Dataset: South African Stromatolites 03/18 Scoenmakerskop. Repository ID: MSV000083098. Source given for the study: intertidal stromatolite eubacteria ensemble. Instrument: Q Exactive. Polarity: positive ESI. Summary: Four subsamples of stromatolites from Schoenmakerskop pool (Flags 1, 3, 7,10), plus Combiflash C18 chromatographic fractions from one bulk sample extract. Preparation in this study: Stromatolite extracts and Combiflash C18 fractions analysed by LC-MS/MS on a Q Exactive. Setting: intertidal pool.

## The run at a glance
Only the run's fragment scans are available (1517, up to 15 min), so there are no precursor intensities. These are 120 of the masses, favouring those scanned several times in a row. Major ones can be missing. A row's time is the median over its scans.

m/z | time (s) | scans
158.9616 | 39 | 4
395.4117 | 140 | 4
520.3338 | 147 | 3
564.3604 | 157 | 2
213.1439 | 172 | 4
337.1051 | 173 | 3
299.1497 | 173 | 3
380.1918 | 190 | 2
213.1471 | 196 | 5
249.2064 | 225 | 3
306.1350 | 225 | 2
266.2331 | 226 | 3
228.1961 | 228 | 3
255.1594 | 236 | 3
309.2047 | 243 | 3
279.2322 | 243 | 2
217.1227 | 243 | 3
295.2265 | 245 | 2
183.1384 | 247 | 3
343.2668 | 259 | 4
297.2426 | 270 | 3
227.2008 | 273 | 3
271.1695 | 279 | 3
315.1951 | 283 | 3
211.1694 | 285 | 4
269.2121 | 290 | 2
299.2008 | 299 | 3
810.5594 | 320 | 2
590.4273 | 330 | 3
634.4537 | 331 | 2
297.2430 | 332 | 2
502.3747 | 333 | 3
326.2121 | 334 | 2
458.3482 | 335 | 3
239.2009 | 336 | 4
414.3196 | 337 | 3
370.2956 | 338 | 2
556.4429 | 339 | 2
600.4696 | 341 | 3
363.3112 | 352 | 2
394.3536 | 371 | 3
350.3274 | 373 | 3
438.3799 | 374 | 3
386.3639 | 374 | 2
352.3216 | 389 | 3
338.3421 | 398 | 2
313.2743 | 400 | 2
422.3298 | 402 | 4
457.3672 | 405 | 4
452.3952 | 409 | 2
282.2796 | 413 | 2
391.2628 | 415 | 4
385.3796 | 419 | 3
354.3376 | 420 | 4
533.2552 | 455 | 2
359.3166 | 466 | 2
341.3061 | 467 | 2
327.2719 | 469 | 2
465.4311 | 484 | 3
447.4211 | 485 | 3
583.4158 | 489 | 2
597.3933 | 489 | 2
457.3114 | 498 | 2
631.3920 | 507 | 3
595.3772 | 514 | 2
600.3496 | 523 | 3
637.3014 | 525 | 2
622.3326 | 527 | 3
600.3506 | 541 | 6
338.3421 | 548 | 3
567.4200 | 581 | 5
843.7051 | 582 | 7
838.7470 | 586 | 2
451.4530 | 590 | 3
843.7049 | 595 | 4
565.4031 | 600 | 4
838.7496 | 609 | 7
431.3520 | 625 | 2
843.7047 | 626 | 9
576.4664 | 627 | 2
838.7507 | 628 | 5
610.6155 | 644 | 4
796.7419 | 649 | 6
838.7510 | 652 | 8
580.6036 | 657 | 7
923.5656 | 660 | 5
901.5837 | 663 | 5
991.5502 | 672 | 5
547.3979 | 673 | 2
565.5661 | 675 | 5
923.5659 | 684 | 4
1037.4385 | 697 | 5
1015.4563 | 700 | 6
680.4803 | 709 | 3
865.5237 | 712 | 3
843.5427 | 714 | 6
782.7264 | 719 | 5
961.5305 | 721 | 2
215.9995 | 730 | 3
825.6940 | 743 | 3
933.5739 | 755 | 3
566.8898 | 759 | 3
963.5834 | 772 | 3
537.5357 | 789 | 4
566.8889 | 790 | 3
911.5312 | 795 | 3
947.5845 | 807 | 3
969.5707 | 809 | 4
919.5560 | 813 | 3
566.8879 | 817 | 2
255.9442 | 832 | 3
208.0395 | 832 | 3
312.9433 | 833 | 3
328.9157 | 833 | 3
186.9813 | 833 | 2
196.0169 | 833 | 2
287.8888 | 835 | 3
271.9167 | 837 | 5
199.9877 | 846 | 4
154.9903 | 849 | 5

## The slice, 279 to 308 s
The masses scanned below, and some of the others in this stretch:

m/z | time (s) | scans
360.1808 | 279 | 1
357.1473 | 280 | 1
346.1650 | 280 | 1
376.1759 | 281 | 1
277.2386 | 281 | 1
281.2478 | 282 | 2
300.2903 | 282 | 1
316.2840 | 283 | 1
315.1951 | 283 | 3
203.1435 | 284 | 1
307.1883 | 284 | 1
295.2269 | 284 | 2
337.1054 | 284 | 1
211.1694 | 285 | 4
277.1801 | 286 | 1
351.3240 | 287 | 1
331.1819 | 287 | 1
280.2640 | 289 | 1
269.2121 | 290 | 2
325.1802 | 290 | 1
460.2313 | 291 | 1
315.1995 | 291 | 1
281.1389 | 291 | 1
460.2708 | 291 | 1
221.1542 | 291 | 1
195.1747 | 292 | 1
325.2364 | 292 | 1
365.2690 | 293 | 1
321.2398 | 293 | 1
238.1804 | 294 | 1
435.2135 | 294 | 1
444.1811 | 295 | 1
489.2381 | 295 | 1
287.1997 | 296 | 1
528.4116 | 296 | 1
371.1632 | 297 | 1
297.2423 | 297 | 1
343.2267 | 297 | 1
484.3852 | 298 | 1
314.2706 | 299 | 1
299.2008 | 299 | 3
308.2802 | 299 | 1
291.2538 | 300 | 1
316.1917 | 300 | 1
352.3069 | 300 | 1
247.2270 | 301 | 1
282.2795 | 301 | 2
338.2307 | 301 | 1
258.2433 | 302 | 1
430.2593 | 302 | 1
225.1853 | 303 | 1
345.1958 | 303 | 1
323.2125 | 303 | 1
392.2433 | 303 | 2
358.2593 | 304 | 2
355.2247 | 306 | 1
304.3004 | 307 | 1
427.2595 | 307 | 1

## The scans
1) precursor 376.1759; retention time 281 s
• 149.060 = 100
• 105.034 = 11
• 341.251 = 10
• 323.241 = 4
Likely Triethylene glycol dibenzoate, O=C(OCCOCCOCCOC(=O)c1ccccc1)c1ccccc1 (C20H22O6, [M+NH4]+). Confidence 0.81. Likely class: Benzene and substituted derivatives.
Peaks:
105.034 C7H5O+ benzoyl
149.060 C9H9O2+ (*CCOC(=O)c1ccccc1)
Candidates for C20H22O6 [M+NH4]+, with the chance of each:
Triethylene glycol dibenzoate, O=C(OCCOCCOCCOC(=O)c1ccccc1)c1ccccc1: 0.81
none of these: 0.19

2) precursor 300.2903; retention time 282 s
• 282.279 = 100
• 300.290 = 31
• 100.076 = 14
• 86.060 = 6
A weak lead: SPB 18:1;O2, C18H37NO2, [M+H]+. Confidence 0.59.
Peaks:
86.060 C4H8NO+
100.076 C5H10NO+
282.279 C18H36NO+ (loss of H2O)
300.290 precursor

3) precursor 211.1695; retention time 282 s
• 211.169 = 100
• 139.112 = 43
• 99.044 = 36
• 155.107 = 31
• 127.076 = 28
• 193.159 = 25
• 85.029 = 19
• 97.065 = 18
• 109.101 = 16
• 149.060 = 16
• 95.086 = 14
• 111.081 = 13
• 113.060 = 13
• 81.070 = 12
Ion formula C13H23O2+; adduct and structure open. Confidence 1.00.
Peaks:
81.070 C6H9+
85.029 C4H5O2+
95.086 C7H11+
97.065 C6H9O+
99.044 C5H7O2+
109.101 C8H13+
111.081 C7H11O+
113.060 C6H9O2+ (loss of C7H14)
127.076 C7H11O2+ (loss of C6H12)
139.112 C9H15O+ (loss of C4H8O)
155.107 C9H15O2+ (loss of C4H8)
193.159 C13H21O+ (loss of H2O)
211.169 precursor

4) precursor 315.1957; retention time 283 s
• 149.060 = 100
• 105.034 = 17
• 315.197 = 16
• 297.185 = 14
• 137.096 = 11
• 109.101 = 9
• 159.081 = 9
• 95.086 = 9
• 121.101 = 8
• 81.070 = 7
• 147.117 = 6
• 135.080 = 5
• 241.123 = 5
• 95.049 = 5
Ion formula C20H27O3+; adduct and structure open. Confidence 1.00.
Peaks:
81.070 C6H9+
95.049 C6H7O+
95.086 C7H11+
105.034 C7H5O+
109.101 C8H13+
121.101 C9H13+
135.080 C9H11O+
137.096 C9H13O+
147.117 C11H15+
149.060 C9H9O2+
159.081 C11H11O+
241.123 C16H17O2+ (loss of C4H10O)
297.185 C20H25O2+ (loss of H2O)
315.197 precursor

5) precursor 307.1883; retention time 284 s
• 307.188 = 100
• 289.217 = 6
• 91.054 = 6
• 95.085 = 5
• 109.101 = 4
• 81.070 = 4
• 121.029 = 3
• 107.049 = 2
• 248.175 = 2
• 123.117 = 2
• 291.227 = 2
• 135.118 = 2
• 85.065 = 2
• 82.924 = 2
Small ions: 135.118 C10H15+, 123.117 C9H15+, 109.101 C8H13+, 107.049 C7H7O+, 95.085 C7H11+, 91.054 C7H7+, 85.065 C5H9O+, 81.070 C6H9+.

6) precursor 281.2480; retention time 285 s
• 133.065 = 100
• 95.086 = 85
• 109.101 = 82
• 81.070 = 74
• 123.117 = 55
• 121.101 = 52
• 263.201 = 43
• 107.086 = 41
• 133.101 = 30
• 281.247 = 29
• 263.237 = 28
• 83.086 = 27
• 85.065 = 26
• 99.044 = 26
Ion formula C18H33O2+; adduct and structure open. Confidence 1.00. Likely class: Fatty Acyls.
Peaks:
81.070 C6H9+
83.086 C6H11+
85.065 C5H9O+
95.086 C7H11+
99.044 C5H7O2+
107.086 C8H11+
109.101 C8H13+
121.101 C9H13+
123.117 C9H15+
133.101 C10H13+
263.237 C18H31O+ (loss of H2O)
281.247 precursor

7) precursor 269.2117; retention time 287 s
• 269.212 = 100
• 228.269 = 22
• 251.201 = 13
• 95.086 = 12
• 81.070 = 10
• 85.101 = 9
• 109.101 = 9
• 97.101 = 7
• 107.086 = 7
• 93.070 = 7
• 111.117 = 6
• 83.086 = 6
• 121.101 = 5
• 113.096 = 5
Tentative composition C16H29O3+. Confidence 0.88.
Peaks:
81.070 C6H9+
83.086 C6H11+
85.101 C6H13+
93.070 C7H9+
95.086 C7H11+
97.101 C7H13+
107.086 C8H11+
109.101 C8H13+
111.117 C8H15+
113.096 C7H13O+
121.101 C9H13+
251.201 C16H27O2+ (loss of H2O)
269.212 precursor

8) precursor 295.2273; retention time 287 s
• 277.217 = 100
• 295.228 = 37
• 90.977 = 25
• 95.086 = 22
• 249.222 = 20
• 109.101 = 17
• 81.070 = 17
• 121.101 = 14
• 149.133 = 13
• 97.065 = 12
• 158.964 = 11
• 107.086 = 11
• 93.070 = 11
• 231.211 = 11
C18H31O3+; most likely C18H30O3 as [M+H]+. No structure assigned. Confidence 0.86.
Peaks:
81.070 C6H9+
93.070 C7H9+
95.086 C7H11+
97.065 C6H9O+
107.086 C8H11+
109.101 C8H13+
121.101 C9H13+
149.133 C11H17+
231.211 C17H27+ (loss of CH2O2 + H2O)
249.222 C17H29O+ (loss of CH2O2)
277.217 C18H29O2+ (loss of H2O)
295.228 precursor
Candidates for C18H30O3 [M+H]+, with the chance of each:
13-(3-oxocyclopenten-1-yl)tridecanoic acid, O=C(O)CCCCCCCCCCCCC1=CC(=O)CC1: 0.08
CCCCCC1=C(CCCCCCCC(=O)O)CCC1=O (in silico): 0.04
8-((1R,5S)-2-oxo-5-pentylcyclopent-3-en-1-yl)octanoic acid, CCCCCC1C=CC(=O)C1CCCCCCCC(=O)O: 0.04
none of these: 0.84

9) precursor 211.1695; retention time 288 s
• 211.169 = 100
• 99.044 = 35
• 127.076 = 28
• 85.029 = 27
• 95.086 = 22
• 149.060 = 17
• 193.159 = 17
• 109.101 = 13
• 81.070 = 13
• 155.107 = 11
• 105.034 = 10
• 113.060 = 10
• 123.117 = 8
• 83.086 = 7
C13H23O2+; most likely C13H22O2 as [M+H]+. No structure assigned. Confidence 0.85.
Peaks:
81.070 C6H9+
83.086 C6H11+
85.029 C4H5O2+
95.086 C7H11+
99.044 C5H7O2+
109.101 C8H13+
113.060 C6H9O2+ (loss of C7H14)
123.117 C9H15+ (loss of C4H8O2)
127.076 C7H11O2+ (loss of C6H12)
155.107 C9H15O2+ (loss of C4H8)
193.159 C13H21O+ (loss of H2O)
211.169 precursor

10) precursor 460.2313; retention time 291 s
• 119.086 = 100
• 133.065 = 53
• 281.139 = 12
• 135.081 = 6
Tentative composition C23H35NNaO7+. Another ion of the same compound would help confirm this. Confidence 0.85.
Peaks:
119.086 C9H11+
133.065 C9H9O+
135.081 C9H11O+
281.139 C15H21O5+

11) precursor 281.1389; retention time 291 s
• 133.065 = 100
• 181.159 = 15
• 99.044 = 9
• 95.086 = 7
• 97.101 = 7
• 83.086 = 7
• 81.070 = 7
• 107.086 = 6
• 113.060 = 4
Ion formula C15H21O5+; adduct and structure open. Confidence 0.99.
Peaks:
81.070 C6H9+
83.086 C6H11+
95.086 C7H11+
97.101 C7H13+
99.044 C5H7O2+
107.086 C8H11+
113.060 C6H9O2+
133.065 C9H9O+
181.159 C12H21O+ (loss of C3O4)

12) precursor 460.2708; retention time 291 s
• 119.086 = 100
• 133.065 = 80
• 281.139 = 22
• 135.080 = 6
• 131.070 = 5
Tentative composition C26H38NO6+. Confidence 0.84.
Peaks:
119.086 C9H11+
131.070 C6H11O3+
133.065 C9H9O+
135.080 C9H11O+
281.139 C15H21O5+

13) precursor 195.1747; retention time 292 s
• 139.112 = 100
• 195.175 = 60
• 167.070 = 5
C13H23O+; most likely C13H22O as [M+H]+. No structure assigned. Confidence 0.88.
Peaks:
139.112 C9H15O+ (loss of C4H8)
195.175 precursor

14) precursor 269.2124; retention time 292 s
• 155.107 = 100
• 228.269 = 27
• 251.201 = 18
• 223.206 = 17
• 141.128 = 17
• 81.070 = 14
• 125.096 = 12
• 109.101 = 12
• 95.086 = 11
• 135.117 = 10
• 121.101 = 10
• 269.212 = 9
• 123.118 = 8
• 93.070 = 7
Ion formula C16H29O3+; adduct and structure open. Confidence 0.99.
Peaks:
81.070 C6H9+
93.070 C7H9+
95.086 C7H11+
109.101 C8H13+
121.101 C9H13+
123.118 C9H15+
125.096 C8H13O+
135.117 C10H15+
141.128 C9H17O+
155.107 C9H15O2+
223.206 C15H27O+ (loss of CH2O2)
251.201 C16H27O2+ (loss of H2O)
269.212 precursor

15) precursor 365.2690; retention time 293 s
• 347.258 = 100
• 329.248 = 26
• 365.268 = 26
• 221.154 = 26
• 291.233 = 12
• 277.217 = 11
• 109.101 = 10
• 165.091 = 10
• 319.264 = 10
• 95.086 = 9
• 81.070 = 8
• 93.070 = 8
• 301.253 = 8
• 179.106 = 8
C22H37O4+; most likely C22H36O4 as [M+H]+. No structure assigned. Confidence 0.70.
Peaks:
81.070 C6H9+
93.070 C7H9+
95.086 C7H11+
109.101 C8H13+
165.091 C10H13O2+
179.106 C11H15O2+
221.154 C14H21O2+
277.217 C18H29O2+ (loss of C4H8O2)
291.233 C19H31O2+ (loss of C3H6O2)
301.253 C21H33O+ (loss of CH2O2 + H2O)
319.264 C21H35O2+ (loss of CH2O2)
329.248 C22H33O2+ (loss of 2 H2O)
347.258 C22H35O3+ (loss of H2O)
365.268 precursor

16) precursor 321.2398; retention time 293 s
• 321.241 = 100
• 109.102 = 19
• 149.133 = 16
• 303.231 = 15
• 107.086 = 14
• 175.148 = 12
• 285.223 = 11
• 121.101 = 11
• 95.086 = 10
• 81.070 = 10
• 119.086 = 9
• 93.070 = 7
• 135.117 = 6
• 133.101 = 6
Ion formula C18H34NaO3+; adduct and structure open. Another ion of the same compound would help confirm this. Confidence 0.91.
Peaks:
81.070 C6H9+
93.070 C7H9+
95.086 C7H11+
107.086 C8H11+
109.102 C8H13+
119.086 C9H11+
121.101 C9H13+
133.101 C10H13+
135.117 C10H15+
149.133 C11H17+
175.148 C13H19+
321.241 precursor

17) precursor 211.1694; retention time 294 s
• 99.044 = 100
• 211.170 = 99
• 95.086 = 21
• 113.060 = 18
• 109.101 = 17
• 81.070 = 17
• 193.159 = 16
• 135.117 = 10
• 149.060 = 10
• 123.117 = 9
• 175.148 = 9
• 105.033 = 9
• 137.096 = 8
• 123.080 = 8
C13H23O2+; most likely C13H22O2 as [M+H]+. No structure assigned. Confidence 0.85.
Peaks:
81.070 C6H9+
95.086 C7H11+
99.044 C5H7O2+
109.101 C8H13+
113.060 C6H9O2+ (loss of C7H14)
123.080 C8H11O+ (loss of C5H12O)
123.117 C9H15+ (loss of C4H8O2)
135.117 C10H15+ (loss of C3H8O2)
137.096 C9H13O+ (loss of C4H10O)
175.148 C13H19+ (loss of 2 H2O)
193.159 C13H21O+ (loss of H2O)
211.170 precursor

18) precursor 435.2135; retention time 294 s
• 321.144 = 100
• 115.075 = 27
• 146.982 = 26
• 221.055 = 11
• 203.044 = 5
C18H37NaO8P+; most likely C18H37O8P as [M+Na]+. No structure assigned. Confidence 0.98. Likely class: Organic phosphoric acids and derivatives.
Peaks:
115.075 C6H11O2+
146.982 C2H5NaO4P+
203.044 C6H13NaO4P+
221.055 C6H15NaO5P+
321.144 C12H27NaO6P+
Candidates for C18H37O8P [M+Na]+, with the chance of each:
bis(2-butoxyethyl) 2-(4-oxobutoxy)ethyl phosphate, CCCCOCCOP(=O)(OCCOCCCC)OCCOCCCC=O: 0.11
CCCCOCCOP(=O)(OCCOCCCC)OCCOC(=O)CCC (in silico): 0.08
CCCCOCCOP(=O)(OCCOCCCC)OCCOC(=O)C(C)C (in silico): 0.03
none of these: 0.78

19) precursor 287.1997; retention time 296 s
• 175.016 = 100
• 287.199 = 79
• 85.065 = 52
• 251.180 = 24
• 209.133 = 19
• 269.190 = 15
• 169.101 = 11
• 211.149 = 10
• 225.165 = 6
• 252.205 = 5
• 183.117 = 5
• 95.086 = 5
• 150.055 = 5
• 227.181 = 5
Mass differences fit H2O to 269.190, 2 H2O to 251.180. Small ions: 169.101 C13H13+, 85.065 C5H9O+.

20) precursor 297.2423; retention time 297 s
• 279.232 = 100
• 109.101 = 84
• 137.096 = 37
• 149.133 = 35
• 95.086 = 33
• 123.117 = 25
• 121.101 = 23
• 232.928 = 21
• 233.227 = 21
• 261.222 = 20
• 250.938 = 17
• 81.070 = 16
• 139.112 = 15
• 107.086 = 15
Ion formula C18H33O3+; adduct and structure open. Confidence 1.00.
Peaks:
81.070 C6H9+
95.086 C7H11+
107.086 C8H11+
109.101 C8H13+
121.101 C9H13+
123.117 C9H15+
137.096 C9H13O+
139.112 C9H15O+
149.133 C11H17+
233.227 C17H29+ (loss of CH2O2 + H2O)
261.222 C18H29O+ (loss of 2 H2O)
279.232 C18H31O2+ (loss of H2O)

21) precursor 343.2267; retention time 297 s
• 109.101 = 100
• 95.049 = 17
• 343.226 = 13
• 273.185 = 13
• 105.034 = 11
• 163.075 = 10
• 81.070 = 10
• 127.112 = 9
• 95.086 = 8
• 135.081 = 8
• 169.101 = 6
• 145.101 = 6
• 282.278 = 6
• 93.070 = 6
Ion formula C22H31O3+; adduct and structure open. Confidence 1.00.
Peaks:
81.070 C6H9+
93.070 C7H9+
95.049 C6H7O+
95.086 C7H11+
105.034 C7H5O+
109.101 C8H13+
127.112 C8H15O+
135.081 C9H11O+
145.101 C11H13+
163.075 C10H11O2+
169.101 C13H13+
273.185 C18H25O2+ (loss of C4H6O)
343.226 precursor

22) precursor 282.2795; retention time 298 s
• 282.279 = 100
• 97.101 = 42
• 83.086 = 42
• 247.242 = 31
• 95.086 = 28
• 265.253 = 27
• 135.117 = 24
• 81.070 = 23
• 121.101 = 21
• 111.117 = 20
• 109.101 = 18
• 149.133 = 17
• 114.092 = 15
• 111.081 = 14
Ion formula C18H36NO+; adduct and structure open. Confidence 1.00. Likely class: Fatty Acyls.
Peaks:
81.070 C6H9+
83.086 C6H11+
95.086 C7H11+
97.101 C7H13+
109.101 C8H13+
111.081 C7H11O+
111.117 C8H15+
114.092 C6H12NO+
121.101 C9H13+
135.117 C10H15+
149.133 C11H17+
247.242 C18H31+ (loss of H2O + NH3)
265.253 C18H33O+ (loss of NH3)
282.279 precursor

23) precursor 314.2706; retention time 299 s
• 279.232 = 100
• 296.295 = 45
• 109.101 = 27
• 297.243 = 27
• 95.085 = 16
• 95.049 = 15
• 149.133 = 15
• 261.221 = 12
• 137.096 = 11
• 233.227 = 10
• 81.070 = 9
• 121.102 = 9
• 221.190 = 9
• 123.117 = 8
C18H36NO3+; most likely C18H32O3 as [M+NH4]+. No structure assigned. Confidence 0.95.
Peaks:
81.070 C6H9+
95.049 C6H7O+
95.085 C7H11+
109.101 C8H13+
121.102 C9H13+
123.117 C9H15+
137.096 C9H13O+
149.133 C11H17+
221.190 C15H25O+
233.227 C17H29+
261.221 C18H29O+ (loss of 2 H2O + NH3)
279.232 C18H31O2+ (loss of H2O + NH3)
297.243 C18H33O3+ (loss of NH3)

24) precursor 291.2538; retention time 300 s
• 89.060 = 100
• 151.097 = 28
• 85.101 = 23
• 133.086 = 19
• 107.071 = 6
[M+H]+ of C16H34O4; a weak lead is 2-[2-(2-decoxyethoxy)ethoxy]ethanol, CCCCCCCCCCOCCOCCOCCO or something close to it. Confidence 0.54. Likely class: Organooxygen compounds.
Peaks:
85.101 C6H13+
107.071 C4H11O3+
151.097 C6H15O4+

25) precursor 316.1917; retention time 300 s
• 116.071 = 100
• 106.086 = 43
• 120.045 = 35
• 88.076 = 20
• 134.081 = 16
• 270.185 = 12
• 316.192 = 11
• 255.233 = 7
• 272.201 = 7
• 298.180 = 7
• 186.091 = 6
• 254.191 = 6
Ion formula C19H26NO3+; adduct and structure open. Confidence 0.98.
Peaks:
88.076 C4H10NO+
106.086 C4H12NO2+
116.071 C5H10NO2+
120.045 C7H6NO+
134.081 C5H12NO3+
186.091 C12H12NO+
254.191 C18H24N+ (loss of CH2O3)
270.185 C18H24NO+ (loss of CH2O2)
272.201 C18H26NO+ (loss of CO2)
298.180 C19H24NO2+ (loss of H2O)
316.192 precursor

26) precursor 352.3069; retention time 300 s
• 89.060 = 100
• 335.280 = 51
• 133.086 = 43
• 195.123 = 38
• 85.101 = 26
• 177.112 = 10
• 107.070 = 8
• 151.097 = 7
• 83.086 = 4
C18H42NO5+; most likely C18H38O5 as [M+NH4]+. No structure assigned. Confidence 0.99. Likely class: Organooxygen compounds.
Peaks:
83.086 C6H11+
85.101 C6H13+
107.070 C4H11O3+
151.097 C6H15O4+
195.123 C8H19O5+
335.280 C18H39O5+ (loss of NH3)
Candidates for C18H38O5 [M+NH4]+, with the chance of each:
2-[2-[2-(2-decoxyethoxy)ethoxy]ethoxy]ethanol, CCCCCCCCCCOCCOCCOCCOCCO: 0.37
2-[2-[2-[2-(8-methylnonoxy)ethoxy]ethoxy]ethoxy]ethanol, CC(C)CCCCCCCOCCOCCOCCOCCO: 0.05
none of these: 0.58

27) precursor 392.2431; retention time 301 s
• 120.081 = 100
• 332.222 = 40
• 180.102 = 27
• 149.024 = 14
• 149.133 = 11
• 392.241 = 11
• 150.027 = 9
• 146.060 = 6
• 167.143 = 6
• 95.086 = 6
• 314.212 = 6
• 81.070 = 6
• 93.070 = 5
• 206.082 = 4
C22H34NO5+; most likely C22H33NO5 as [M+H]+. No structure assigned. Confidence 0.95.
Peaks:
81.070 C6H9+
93.070 C7H9+
95.086 C7H11+
120.081 C8H10N+
146.060 C9H8NO+
149.024 C8H5O3+
149.133 C11H17+
167.143 C11H19O+
180.102 C10H14NO2+
206.082 C11H12NO3+
314.212 C20H28NO2+ (loss of C2H6O3)
332.222 C20H30NO3+ (loss of C2H4O2)
392.241 precursor

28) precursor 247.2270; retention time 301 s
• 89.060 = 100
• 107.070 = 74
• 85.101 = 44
[M+H]+ of C14H30O3; a weak lead is 2-(2-decoxyethoxy)ethanol, CCCCCCCCCCOCCOCCO or something close to it. Confidence 0.61. Likely class: Organooxygen compounds.
Peaks:
85.101 C6H13+
107.070 C4H11O3+

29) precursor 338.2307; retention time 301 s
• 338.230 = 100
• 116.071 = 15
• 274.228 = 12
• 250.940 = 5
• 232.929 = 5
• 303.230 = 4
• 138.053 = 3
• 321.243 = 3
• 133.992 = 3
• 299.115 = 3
Tentative composition C17H33NNaO4+. Another ion of the same compound would help confirm this.

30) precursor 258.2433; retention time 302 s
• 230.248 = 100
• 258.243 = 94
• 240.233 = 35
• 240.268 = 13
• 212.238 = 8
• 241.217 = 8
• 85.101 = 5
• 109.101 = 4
Ion formula C15H32NO2+; adduct and structure open. Confidence 1.00.
Peaks:
85.101 C6H13+
109.101 C8H13+
212.238 C14H30N+ (loss of CH2O2)
230.248 C14H32NO+ (loss of CO)
240.233 C15H30NO+ (loss of H2O)
241.217 C15H29O2+ (loss of NH3)
258.243 precursor

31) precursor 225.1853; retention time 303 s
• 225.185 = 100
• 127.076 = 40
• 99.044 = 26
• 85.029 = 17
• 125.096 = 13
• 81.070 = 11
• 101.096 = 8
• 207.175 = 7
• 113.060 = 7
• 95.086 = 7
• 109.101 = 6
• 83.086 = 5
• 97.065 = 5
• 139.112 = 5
C14H25O2+; most likely C14H24O2 as [M+H]+. No structure assigned. Confidence 0.75.
Peaks:
81.070 C6H9+
83.086 C6H11+
85.029 C4H5O2+
95.086 C7H11+
97.065 C6H9O+
99.044 C5H7O2+
101.096 C6H13O+
109.101 C8H13+
113.060 C6H9O2+
125.096 C8H13O+
127.076 C7H11O2+ (loss of C7H14)
139.112 C9H15O+ (loss of C5H10O)
207.175 C14H23O+ (loss of H2O)
225.185 precursor

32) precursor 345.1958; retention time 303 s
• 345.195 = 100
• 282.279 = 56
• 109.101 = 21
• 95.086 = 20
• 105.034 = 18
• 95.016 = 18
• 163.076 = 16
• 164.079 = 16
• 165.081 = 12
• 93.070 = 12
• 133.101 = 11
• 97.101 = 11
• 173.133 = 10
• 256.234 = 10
Small ions: 173.133 C13H17+, 133.101 C10H13+, 109.101 C8H13+, 97.101 C7H13+, 95.086 C7H11+, 93.070 C7H9+.

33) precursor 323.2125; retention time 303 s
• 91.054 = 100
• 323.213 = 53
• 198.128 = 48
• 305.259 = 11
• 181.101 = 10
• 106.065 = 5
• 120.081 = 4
C21H27N2O+; most likely C21H26N2O as [M+H]+. No structure assigned. Confidence 0.98. Likely class: Benzene and substituted derivatives.
Peaks:
91.054 C7H7+
106.065 C7H8N+
120.081 C8H10N+
181.101 C14H13+
198.128 C14H16N+
323.213 precursor
Candidates for C21H26N2O [M+H]+, with the chance of each:
3-Cyclohexyl-1,1-dibenzylurea, O=C(NC1CCCCC1)N(Cc1ccccc1)Cc1ccccc1: 0.35
none of these: 0.65

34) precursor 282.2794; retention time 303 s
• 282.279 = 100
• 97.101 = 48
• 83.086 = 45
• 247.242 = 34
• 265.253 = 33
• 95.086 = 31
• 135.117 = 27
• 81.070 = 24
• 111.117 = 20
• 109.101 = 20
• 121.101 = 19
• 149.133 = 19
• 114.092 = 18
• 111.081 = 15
Ion formula C18H36NO+; adduct and structure open. Confidence 1.00. Likely class: Fatty Acyls.
Peaks:
81.070 C6H9+
83.086 C6H11+
95.086 C7H11+
97.101 C7H13+
109.101 C8H13+
111.081 C7H11O+
111.117 C8H15+
114.092 C6H12NO+
121.101 C9H13+
135.117 C10H15+
149.133 C11H17+
247.242 C18H31+ (loss of H2O + NH3)
265.253 C18H33O+ (loss of NH3)
282.279 precursor

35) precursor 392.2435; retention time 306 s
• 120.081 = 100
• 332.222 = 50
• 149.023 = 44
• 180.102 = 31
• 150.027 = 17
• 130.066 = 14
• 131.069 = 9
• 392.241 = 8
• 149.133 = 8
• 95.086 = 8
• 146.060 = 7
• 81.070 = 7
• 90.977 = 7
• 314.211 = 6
C22H34NO5+; most likely C22H33NO5 as [M+H]+. No structure assigned. Confidence 0.92. Likely class: Carboxylic acids and derivatives.
Peaks:
81.070 C6H9+
95.086 C7H11+
120.081 C8H10N+
130.066 C9H8N+
146.060 C9H8NO+
149.023 C8H5O3+
149.133 C11H17+
180.102 C10H14NO2+
314.211 C20H28NO2+ (loss of C2H6O3)
332.222 C20H30NO3+ (loss of C2H4O2)
392.241 precursor

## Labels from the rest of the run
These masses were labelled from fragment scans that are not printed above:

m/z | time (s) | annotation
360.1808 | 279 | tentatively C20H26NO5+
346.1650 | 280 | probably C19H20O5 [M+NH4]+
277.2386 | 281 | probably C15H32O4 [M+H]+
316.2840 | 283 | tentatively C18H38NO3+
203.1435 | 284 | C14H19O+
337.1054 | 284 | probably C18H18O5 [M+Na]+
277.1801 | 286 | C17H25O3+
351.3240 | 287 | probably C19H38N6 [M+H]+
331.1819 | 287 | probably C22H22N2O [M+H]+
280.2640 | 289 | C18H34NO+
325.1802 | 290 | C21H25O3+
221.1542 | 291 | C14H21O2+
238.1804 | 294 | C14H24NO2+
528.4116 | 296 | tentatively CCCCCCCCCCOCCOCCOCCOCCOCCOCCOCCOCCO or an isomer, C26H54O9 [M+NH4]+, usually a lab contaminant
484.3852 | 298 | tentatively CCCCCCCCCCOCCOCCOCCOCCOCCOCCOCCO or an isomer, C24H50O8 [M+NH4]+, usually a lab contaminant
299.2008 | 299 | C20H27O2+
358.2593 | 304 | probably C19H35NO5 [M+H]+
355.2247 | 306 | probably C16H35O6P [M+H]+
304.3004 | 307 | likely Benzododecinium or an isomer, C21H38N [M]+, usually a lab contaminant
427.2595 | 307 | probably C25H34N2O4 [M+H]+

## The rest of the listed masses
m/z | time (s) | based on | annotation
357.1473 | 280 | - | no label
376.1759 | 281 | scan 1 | likely Triethylene glycol dibenzoate, C20H22O6 [M+NH4]+, usually a lab contaminant
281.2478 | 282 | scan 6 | C18H33O2+
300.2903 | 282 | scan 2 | tentatively SPB 18:1;O2, C18H37NO2 [M+H]+
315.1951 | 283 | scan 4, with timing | C20H27O3+, though it may just be [M+K]+ of the molecule that gives 277.2386 (C15H32O4)
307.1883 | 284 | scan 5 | no label
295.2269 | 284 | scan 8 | probably C18H30O3 [M+H]+
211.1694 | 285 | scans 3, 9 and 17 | probably C13H22O2 [M+H]+
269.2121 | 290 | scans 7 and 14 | tentatively C16H29O3+
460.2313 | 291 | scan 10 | tentatively C23H35NNaO7+
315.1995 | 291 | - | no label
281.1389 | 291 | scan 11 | C15H21O5+
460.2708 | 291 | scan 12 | tentatively C26H38NO6+
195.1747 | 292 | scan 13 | probably C13H22O [M+H]+
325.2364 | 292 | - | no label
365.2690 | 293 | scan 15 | probably C22H36O4 [M+H]+
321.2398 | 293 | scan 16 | probably C18H34NaO3+
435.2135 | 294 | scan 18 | probably C18H37O8P [M+Na]+
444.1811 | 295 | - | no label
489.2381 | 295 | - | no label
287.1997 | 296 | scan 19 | no label
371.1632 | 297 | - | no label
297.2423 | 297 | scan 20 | C18H33O3+
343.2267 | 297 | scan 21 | C22H31O3+
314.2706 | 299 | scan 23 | probably C18H32O3 [M+NH4]+
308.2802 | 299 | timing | probably [M+NH4]+ of the molecule that gives 291.2538 (tentatively 2-[2-(2-decoxyethoxy)ethoxy]ethanol or an isomer), usually a lab contaminant
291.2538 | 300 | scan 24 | tentatively 2-[2-(2-decoxyethoxy)ethoxy]ethanol or an isomer, C16H34O4 [M+H]+, usually a lab contaminant
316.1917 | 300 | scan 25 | C19H26NO3+
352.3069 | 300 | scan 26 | probably C18H38O5 [M+NH4]+
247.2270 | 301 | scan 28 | tentatively 2-(2-decoxyethoxy)ethanol or an isomer, C14H30O3 [M+H]+, usually a lab contaminant
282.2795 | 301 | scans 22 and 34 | C18H36NO+
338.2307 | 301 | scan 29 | tentatively C17H33NNaO4+
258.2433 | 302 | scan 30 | C15H32NO2+
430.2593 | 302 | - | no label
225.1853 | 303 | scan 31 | probably C14H24O2 [M+H]+
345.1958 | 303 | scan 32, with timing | probably [M+Na]+ of the molecule that gives 323.2125 (C21H26N2O)
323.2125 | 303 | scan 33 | probably C21H26N2O [M+H]+
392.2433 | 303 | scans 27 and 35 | probably C22H33NO5 [M+H]+

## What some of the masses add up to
- At 300 s, 2 masses probably come from one molecule, tentatively 2-[2-(2-decoxyethoxy)ethoxy]ethanol or an isomer (C16H34O4), usually a lab contaminant: 291.2538 [M+H]+ and 308.2802 [M+NH4]+.
- At 303 s, 2 masses probably come from one molecule, C21H26N2O: 323.2125 [M+H]+ and 345.1958 [M+Na]+.